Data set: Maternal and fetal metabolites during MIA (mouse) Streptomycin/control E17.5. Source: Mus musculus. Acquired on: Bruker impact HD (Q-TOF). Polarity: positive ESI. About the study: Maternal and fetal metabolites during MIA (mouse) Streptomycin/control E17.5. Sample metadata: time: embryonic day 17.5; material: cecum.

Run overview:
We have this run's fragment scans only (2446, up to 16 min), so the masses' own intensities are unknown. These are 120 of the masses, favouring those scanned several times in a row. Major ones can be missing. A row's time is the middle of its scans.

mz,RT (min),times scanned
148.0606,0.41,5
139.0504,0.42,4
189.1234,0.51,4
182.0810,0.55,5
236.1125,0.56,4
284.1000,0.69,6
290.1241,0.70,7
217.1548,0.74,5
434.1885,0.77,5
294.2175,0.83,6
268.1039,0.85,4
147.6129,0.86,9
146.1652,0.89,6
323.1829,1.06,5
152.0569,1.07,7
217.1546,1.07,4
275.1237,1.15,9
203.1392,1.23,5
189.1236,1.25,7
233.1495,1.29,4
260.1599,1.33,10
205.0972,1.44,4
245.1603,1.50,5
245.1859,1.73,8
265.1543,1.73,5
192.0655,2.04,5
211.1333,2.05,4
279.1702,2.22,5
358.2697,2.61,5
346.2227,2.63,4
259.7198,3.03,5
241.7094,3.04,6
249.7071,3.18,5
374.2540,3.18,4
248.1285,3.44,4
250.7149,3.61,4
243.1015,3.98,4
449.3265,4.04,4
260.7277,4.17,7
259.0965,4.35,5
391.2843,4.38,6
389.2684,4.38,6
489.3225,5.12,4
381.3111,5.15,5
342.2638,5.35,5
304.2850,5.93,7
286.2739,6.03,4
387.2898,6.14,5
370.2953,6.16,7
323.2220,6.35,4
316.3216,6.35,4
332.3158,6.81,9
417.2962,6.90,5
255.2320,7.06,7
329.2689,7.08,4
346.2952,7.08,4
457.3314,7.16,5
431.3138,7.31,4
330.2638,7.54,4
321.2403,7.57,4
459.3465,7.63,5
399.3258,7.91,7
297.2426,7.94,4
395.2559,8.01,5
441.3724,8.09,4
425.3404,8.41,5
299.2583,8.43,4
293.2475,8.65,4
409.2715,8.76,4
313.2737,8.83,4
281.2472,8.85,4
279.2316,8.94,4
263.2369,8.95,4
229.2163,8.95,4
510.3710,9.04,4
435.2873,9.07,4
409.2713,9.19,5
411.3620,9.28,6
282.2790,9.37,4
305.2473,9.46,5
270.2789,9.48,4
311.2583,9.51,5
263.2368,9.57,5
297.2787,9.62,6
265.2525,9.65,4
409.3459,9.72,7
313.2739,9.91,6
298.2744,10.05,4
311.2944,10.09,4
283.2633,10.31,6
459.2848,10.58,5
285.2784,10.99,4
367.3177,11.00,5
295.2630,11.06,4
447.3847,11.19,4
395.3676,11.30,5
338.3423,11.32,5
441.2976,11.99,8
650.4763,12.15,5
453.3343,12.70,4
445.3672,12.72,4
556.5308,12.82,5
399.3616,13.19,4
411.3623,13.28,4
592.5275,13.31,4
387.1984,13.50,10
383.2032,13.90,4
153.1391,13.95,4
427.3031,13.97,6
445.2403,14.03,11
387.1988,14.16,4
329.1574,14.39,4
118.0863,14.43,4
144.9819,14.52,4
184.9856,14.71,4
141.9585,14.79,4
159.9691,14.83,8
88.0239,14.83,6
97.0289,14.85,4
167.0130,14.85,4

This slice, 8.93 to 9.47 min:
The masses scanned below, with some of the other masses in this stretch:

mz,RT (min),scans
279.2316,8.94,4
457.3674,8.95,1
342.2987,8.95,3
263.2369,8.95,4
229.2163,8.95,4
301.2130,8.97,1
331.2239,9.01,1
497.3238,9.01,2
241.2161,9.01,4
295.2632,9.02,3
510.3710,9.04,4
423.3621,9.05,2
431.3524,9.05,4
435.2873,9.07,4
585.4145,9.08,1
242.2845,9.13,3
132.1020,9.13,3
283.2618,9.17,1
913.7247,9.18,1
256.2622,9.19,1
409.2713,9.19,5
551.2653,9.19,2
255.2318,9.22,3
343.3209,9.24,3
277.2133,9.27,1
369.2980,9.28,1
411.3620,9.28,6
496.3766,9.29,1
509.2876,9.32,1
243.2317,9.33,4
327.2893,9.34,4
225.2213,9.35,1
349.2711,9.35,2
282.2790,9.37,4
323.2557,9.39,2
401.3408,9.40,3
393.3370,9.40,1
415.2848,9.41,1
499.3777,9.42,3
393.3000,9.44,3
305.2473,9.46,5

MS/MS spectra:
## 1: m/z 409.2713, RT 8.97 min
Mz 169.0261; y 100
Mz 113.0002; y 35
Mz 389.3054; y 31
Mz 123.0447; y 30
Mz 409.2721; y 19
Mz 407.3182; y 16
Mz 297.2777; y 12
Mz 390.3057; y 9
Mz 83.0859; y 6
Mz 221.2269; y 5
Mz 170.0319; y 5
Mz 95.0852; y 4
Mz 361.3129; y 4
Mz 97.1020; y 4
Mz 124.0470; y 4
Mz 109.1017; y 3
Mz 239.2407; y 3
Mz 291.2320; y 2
Fragments with one fitting formula: 123.0447 C7H7O2+, 83.0859 C6H11+.

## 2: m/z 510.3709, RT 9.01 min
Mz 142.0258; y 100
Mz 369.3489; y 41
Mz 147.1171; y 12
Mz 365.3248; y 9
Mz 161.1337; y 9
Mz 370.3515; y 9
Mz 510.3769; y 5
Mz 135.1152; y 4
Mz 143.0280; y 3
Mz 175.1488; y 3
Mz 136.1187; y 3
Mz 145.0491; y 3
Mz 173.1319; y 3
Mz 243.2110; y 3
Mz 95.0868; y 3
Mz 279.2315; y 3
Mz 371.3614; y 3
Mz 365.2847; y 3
Likely CC(C)CCCC(C)C1CCC2C3CC=C4CC(OP(=O)(O)OCCN)CCC4(C)C3CCC12C or a close isomer (C29H52NO4P, [M+H]+).
Fragment ions: 510.3769 C29H53NO4P+ (precursor); 147.1171 C11H15+; 142.0258 C2H9NO4P+
Candidates for C29H52NO4P [M+H]+, with the chance of each: CC(C)CCCC(C)C1CCC2C3CC=C4CC(OP(=O)(O)OCCN)CCC4(C)C3CCC12C 35%; other 65%

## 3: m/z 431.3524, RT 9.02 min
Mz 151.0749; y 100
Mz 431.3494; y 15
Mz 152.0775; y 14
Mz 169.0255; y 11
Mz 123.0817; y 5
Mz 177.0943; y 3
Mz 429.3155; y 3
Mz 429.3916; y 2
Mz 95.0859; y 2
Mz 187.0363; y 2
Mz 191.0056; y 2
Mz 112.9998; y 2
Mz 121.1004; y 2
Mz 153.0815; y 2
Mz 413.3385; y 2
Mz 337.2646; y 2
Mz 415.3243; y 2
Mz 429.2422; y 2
Ion formula probably C28H47O3+. A better scan would help confirm this.
Fragment ions: 431.3494 C28H47O3+ (precursor); 151.0749 C9H11O2+

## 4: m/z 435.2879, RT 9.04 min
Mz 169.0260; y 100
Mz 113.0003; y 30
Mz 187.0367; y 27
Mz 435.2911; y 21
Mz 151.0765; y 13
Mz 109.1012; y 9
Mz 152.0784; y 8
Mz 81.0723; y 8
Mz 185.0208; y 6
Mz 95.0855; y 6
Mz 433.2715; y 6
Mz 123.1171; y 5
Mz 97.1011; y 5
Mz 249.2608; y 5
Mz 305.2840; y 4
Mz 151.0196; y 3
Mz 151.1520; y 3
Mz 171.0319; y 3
Fragments with one fitting formula: 109.1012 C8H13+, 95.0855 C7H11+.

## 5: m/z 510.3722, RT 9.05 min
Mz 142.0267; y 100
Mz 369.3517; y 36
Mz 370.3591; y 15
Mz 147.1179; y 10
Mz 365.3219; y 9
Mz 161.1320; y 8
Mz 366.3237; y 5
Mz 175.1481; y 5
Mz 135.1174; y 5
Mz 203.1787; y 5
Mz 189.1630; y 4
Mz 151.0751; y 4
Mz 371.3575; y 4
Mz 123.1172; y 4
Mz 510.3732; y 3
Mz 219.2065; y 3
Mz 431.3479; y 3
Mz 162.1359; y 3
Likely CC(C)CCCC(C)C1CCC2C3CC=C4CC(OP(=O)(O)OCCN)CCC4(C)C3CCC12C or a close isomer (C29H52NO4P, [M+H]+). Likely class: Steroids and steroid derivatives.
Fragment ions: 510.3732 C29H53NO4P+ (precursor); 369.3517 C27H45+; 203.1787 C15H23+; 189.1630 C14H21+; 175.1481 C13H19+; 161.1320 C12H17+; 147.1179 C11H15+; 142.0267 C2H9NO4P+; 135.1174 C10H15+
Candidates for C29H52NO4P [M+H]+, with the chance of each: CC(C)CCCC(C)C1CCC2C3CC=C4CC(OP(=O)(O)OCCN)CCC4(C)C3CCC12C 35%; other 65%

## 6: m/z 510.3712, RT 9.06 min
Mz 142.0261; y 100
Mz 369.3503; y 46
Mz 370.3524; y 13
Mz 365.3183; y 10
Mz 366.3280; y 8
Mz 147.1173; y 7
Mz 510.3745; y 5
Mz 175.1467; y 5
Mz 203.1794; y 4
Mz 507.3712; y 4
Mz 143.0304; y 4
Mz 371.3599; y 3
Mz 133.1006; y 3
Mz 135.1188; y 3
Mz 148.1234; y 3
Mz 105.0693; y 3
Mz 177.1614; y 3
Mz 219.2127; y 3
[M+H]+ of C29H52NO4P; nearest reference CC(C)CCCC(C)C1CCC2C3CC=C4CC(OP(=O)(O)OCCN)CCC4(C)C3CCC12C, or a close isomer.
Fragment ions: 510.3745 C29H53NO4P+ (precursor); 369.3503 C27H45+; 203.1794 C15H23+; 147.1173 C11H15+; 142.0261 C2H9NO4P+; 133.1006 C10H13+; 105.0693 C8H9+

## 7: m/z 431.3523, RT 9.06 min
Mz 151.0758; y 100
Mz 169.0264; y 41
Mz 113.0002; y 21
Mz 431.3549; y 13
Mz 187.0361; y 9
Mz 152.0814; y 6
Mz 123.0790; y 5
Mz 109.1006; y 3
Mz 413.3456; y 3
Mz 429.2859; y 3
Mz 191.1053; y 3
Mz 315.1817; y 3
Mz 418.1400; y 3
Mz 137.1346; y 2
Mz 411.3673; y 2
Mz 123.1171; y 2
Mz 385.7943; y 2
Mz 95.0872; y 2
Ion formula probably C28H47O3+. A better scan would help confirm this.
Fragment ions: 431.3549 C28H47O3+ (precursor); 151.0758 C9H11O2+

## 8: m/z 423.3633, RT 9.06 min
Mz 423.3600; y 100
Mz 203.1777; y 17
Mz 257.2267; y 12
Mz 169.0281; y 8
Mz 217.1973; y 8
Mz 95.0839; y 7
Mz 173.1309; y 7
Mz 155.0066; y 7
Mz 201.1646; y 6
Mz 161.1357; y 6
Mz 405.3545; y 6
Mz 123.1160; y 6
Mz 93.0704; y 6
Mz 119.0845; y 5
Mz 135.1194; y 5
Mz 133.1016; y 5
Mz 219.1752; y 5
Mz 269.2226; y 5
Ion formula probably C30H47O+. A better scan would help confirm this.

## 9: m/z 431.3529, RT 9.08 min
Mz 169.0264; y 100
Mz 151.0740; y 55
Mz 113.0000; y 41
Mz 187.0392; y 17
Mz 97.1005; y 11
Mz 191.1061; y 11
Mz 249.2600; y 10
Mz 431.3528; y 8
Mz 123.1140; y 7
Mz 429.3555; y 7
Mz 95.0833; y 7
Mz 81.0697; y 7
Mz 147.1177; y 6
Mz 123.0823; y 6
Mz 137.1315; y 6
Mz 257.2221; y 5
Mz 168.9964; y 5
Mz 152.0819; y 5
Ion formula probably C28H47O3+. A better scan would help confirm this. Much of the strong signal is not assigned to this ion.

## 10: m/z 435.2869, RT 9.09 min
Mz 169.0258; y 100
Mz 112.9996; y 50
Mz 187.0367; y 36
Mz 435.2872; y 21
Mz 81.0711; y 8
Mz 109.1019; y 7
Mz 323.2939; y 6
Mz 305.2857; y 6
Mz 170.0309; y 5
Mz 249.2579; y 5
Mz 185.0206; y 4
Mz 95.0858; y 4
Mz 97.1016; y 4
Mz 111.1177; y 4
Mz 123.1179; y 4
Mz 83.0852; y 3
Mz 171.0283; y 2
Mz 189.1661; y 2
Formula candidates: C22H44O6P+ 0.56. If right, neutral C22H43O6P, [M+H]+. If C22H44O6P+: assigned ions: 323.2939 C21H39O2+, 249.2579 C18H33+, 187.0367 C4H12O6P+, 185.0206 C4H10O6P+, 169.0258 C4H10O5P+, 112.9996 CH6O4P+, 109.1019 C8H13+, 97.1016 C7H13+, 95.0858 C7H11+.

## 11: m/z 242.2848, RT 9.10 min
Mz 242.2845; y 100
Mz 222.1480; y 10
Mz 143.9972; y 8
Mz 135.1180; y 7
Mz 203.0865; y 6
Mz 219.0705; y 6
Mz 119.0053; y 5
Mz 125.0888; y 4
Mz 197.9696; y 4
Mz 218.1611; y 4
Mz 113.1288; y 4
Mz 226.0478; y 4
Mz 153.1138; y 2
Ion formula probably C16H36N+. A better scan would help confirm this.

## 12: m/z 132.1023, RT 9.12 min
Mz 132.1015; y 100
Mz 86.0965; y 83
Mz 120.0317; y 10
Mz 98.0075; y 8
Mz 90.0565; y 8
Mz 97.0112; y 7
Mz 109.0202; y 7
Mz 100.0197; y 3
Ion C6H14NO2+, likely [M+H]+ of C6H13NO2; structure open. Likely class: Carboxylic acids and derivatives.
Fragment ions: 132.1015 C6H14NO2+ (precursor); 86.0965 C5H12N+ loss of CH2O2
Candidates for C6H13NO2 [M+H]+, with the chance of each: Leucine, CC(C)CC(N)C(=O)O 25%; Isoleucine, CCC(C)C(N)C(=O)O 7%; other 68%

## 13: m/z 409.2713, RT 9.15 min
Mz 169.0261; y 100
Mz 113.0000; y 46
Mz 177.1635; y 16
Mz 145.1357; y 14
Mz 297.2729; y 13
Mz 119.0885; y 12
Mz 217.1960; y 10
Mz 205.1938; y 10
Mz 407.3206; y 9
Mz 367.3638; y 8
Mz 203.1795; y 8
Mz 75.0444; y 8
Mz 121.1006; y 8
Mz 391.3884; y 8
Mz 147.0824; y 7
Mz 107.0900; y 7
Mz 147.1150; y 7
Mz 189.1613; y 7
Fragments with one fitting formula: 121.1006 C9H13+, 75.0444 C3H7O2+.

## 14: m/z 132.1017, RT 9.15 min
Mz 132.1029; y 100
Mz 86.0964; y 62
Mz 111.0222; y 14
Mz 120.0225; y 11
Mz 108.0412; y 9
Ion C6H14NO2+, likely [M+H]+ of C6H13NO2; structure open. Likely class: Carboxylic acids and derivatives.
Fragment ions: 132.1029 C6H14NO2+ (precursor); 86.0964 C5H12N+ loss of CH2O2

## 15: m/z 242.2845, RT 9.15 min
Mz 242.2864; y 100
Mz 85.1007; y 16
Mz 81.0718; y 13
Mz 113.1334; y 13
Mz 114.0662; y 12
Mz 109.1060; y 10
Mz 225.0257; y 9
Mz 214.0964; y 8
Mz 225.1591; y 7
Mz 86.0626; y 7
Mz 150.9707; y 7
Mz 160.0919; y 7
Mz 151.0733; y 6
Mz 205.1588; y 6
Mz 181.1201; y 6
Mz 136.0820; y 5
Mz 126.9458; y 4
Fragments with one fitting formula: 85.1007 C6H13+.

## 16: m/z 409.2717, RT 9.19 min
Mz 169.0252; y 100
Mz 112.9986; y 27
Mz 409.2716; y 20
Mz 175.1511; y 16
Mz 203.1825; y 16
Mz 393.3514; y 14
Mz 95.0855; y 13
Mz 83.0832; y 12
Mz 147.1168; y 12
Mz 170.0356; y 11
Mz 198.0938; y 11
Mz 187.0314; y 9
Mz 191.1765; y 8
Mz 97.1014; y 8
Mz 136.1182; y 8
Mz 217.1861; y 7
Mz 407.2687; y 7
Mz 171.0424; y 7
Fragments with one fitting formula: 147.1168 C11H15+, 97.1014 C7H13+, 95.0855 C7H11+.

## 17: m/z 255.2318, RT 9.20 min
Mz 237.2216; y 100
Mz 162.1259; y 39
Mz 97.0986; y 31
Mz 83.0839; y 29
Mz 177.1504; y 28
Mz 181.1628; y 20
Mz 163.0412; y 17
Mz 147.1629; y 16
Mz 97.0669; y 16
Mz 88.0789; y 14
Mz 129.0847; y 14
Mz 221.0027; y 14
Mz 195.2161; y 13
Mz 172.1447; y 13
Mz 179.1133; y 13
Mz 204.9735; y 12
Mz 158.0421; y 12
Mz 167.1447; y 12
Tentatively the lipid FA 16:1 (C16H30O2, [M+H]+).

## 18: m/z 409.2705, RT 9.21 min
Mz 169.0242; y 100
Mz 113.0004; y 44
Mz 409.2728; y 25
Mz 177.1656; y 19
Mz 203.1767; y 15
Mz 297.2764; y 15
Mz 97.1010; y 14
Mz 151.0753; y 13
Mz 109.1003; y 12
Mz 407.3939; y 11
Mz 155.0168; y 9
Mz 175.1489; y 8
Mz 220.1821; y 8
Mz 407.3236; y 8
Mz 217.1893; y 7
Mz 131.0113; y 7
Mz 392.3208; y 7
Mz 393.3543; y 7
Fragments with one fitting formula: 169.0242 C6H5N2O4+, 97.1010 C7H13+.

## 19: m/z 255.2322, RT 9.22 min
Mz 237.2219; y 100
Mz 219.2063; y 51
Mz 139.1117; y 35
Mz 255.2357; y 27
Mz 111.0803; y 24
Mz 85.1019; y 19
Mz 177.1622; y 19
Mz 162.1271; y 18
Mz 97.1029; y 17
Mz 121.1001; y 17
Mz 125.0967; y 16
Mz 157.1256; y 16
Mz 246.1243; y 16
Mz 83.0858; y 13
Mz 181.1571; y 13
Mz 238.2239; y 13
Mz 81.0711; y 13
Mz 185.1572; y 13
Composition C16H31O2+; not identified further.

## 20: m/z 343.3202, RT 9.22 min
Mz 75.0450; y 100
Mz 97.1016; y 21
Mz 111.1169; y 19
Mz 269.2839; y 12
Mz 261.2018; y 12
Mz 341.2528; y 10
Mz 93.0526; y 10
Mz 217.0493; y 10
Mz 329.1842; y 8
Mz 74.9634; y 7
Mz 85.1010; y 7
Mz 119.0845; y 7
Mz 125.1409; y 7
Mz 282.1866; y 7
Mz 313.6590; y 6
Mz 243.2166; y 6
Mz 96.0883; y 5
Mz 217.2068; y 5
Tentatively the lipid MG O-18:1 (C21H42O3, [M+H]+).
Fragment ions: 269.2839 C18H37O+ loss of C3H6O2; 111.1169 C8H15+; 97.1016 C7H13+; 85.1010 C6H13+; 75.0450 C3H7O2+

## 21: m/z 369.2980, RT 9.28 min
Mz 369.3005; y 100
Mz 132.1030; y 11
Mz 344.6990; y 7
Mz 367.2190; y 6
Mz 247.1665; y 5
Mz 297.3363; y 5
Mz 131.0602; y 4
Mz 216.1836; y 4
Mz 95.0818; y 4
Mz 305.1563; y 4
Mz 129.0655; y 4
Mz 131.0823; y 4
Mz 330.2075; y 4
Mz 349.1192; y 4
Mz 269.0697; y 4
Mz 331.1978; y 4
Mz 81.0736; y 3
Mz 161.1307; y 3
Fragments with one fitting formula: 131.0602 C8H7N2+, 129.0655 C5H9N2O2+.

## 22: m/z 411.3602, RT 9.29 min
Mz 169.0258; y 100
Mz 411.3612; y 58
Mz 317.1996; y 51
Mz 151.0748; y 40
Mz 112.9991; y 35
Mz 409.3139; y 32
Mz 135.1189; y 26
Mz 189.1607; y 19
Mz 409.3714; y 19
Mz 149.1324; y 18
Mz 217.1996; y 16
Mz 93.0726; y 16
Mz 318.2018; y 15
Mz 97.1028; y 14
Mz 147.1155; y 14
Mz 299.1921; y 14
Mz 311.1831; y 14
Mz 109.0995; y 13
Ion formula probably C29H47O+. A better scan would help confirm this. Much of the strong signal is not assigned to this ion.

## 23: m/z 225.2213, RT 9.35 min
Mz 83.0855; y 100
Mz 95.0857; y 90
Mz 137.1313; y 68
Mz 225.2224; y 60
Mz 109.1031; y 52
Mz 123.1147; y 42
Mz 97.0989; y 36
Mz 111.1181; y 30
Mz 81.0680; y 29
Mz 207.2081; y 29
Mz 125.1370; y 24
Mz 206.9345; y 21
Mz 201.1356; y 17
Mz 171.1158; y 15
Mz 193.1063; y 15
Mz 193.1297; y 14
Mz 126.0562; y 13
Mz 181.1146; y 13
Composition C15H29O+; not identified further.

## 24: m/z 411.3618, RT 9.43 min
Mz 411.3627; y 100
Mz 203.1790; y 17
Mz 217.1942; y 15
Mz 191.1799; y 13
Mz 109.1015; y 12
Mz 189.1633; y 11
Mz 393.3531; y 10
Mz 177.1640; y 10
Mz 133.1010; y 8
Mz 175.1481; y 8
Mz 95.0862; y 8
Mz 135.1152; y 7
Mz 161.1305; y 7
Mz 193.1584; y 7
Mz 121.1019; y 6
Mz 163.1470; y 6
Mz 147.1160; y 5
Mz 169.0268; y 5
Composition C29H47O+; not identified further. Likely class: Prenol lipids.
Fragment ions: 411.3627 C29H47O+ (precursor); 393.3531 C29H45+ loss of H2O; 217.1942 C16H25+; 203.1790 C15H23+; 193.1584 C13H21O+; 191.1799 C14H23+; 189.1633 C14H21+; 177.1640 C13H21+; 175.1481 C13H19+; 147.1160 C11H15+; 133.1010 C10H13+; 121.1019 C9H13+; 109.1015 C8H13+; 95.0862 C7H11+

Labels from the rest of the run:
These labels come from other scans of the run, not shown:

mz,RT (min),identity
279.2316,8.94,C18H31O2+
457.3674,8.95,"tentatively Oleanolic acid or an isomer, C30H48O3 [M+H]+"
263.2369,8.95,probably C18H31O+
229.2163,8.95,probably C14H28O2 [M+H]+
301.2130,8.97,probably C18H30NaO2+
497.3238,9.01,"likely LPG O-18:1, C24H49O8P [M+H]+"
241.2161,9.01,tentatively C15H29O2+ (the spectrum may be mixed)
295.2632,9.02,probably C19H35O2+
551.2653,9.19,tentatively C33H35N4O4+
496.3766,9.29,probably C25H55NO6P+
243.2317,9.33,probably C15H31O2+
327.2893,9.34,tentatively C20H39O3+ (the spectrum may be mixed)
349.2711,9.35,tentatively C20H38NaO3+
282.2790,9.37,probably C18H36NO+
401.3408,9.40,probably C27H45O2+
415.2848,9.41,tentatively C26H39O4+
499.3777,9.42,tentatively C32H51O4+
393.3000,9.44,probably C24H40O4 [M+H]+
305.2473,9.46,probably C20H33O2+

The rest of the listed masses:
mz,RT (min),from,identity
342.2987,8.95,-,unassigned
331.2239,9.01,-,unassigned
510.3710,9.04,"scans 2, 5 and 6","likely CC(C)CCCC(C)C1CCC2C3CC=C4CC(OP(=O)(O)OCCN)CCC4(C)C3CCC12C or an isomer, C29H52NO4P [M+H]+"
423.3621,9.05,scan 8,tentatively C30H47O+
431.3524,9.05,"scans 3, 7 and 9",tentatively C28H47O3+
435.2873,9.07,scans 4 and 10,unassigned
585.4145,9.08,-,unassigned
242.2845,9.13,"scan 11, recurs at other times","tentatively C16H36N+ (perhaps background, or a peak's tail)"
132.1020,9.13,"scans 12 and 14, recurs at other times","probably C6H13NO2 [M+H]+ (perhaps background, or a peak's tail)"
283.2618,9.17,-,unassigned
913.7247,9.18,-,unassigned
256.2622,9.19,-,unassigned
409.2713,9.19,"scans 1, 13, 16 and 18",unassigned
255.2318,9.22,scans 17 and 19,"tentatively FA 16:1, C16H30O2 [M+H]+"
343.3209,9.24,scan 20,"tentatively MG O-18:1, C21H42O3 [M+H]+"
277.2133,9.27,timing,probably [M+Na]+ of the molecule that gives 255.2318 (tentatively FA 16:1)
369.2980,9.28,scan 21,unassigned
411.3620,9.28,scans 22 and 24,tentatively C29H47O+ (the spectrum may be mixed)
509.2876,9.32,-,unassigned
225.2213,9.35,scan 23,probably C15H29O+
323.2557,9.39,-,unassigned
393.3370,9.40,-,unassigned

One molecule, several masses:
- At 9.22 min, 2 masses probably come from one molecule, tentatively FA 16:1 (C16H30O2): 255.2318 [M+H]+ and 277.2133 [M+Na]+.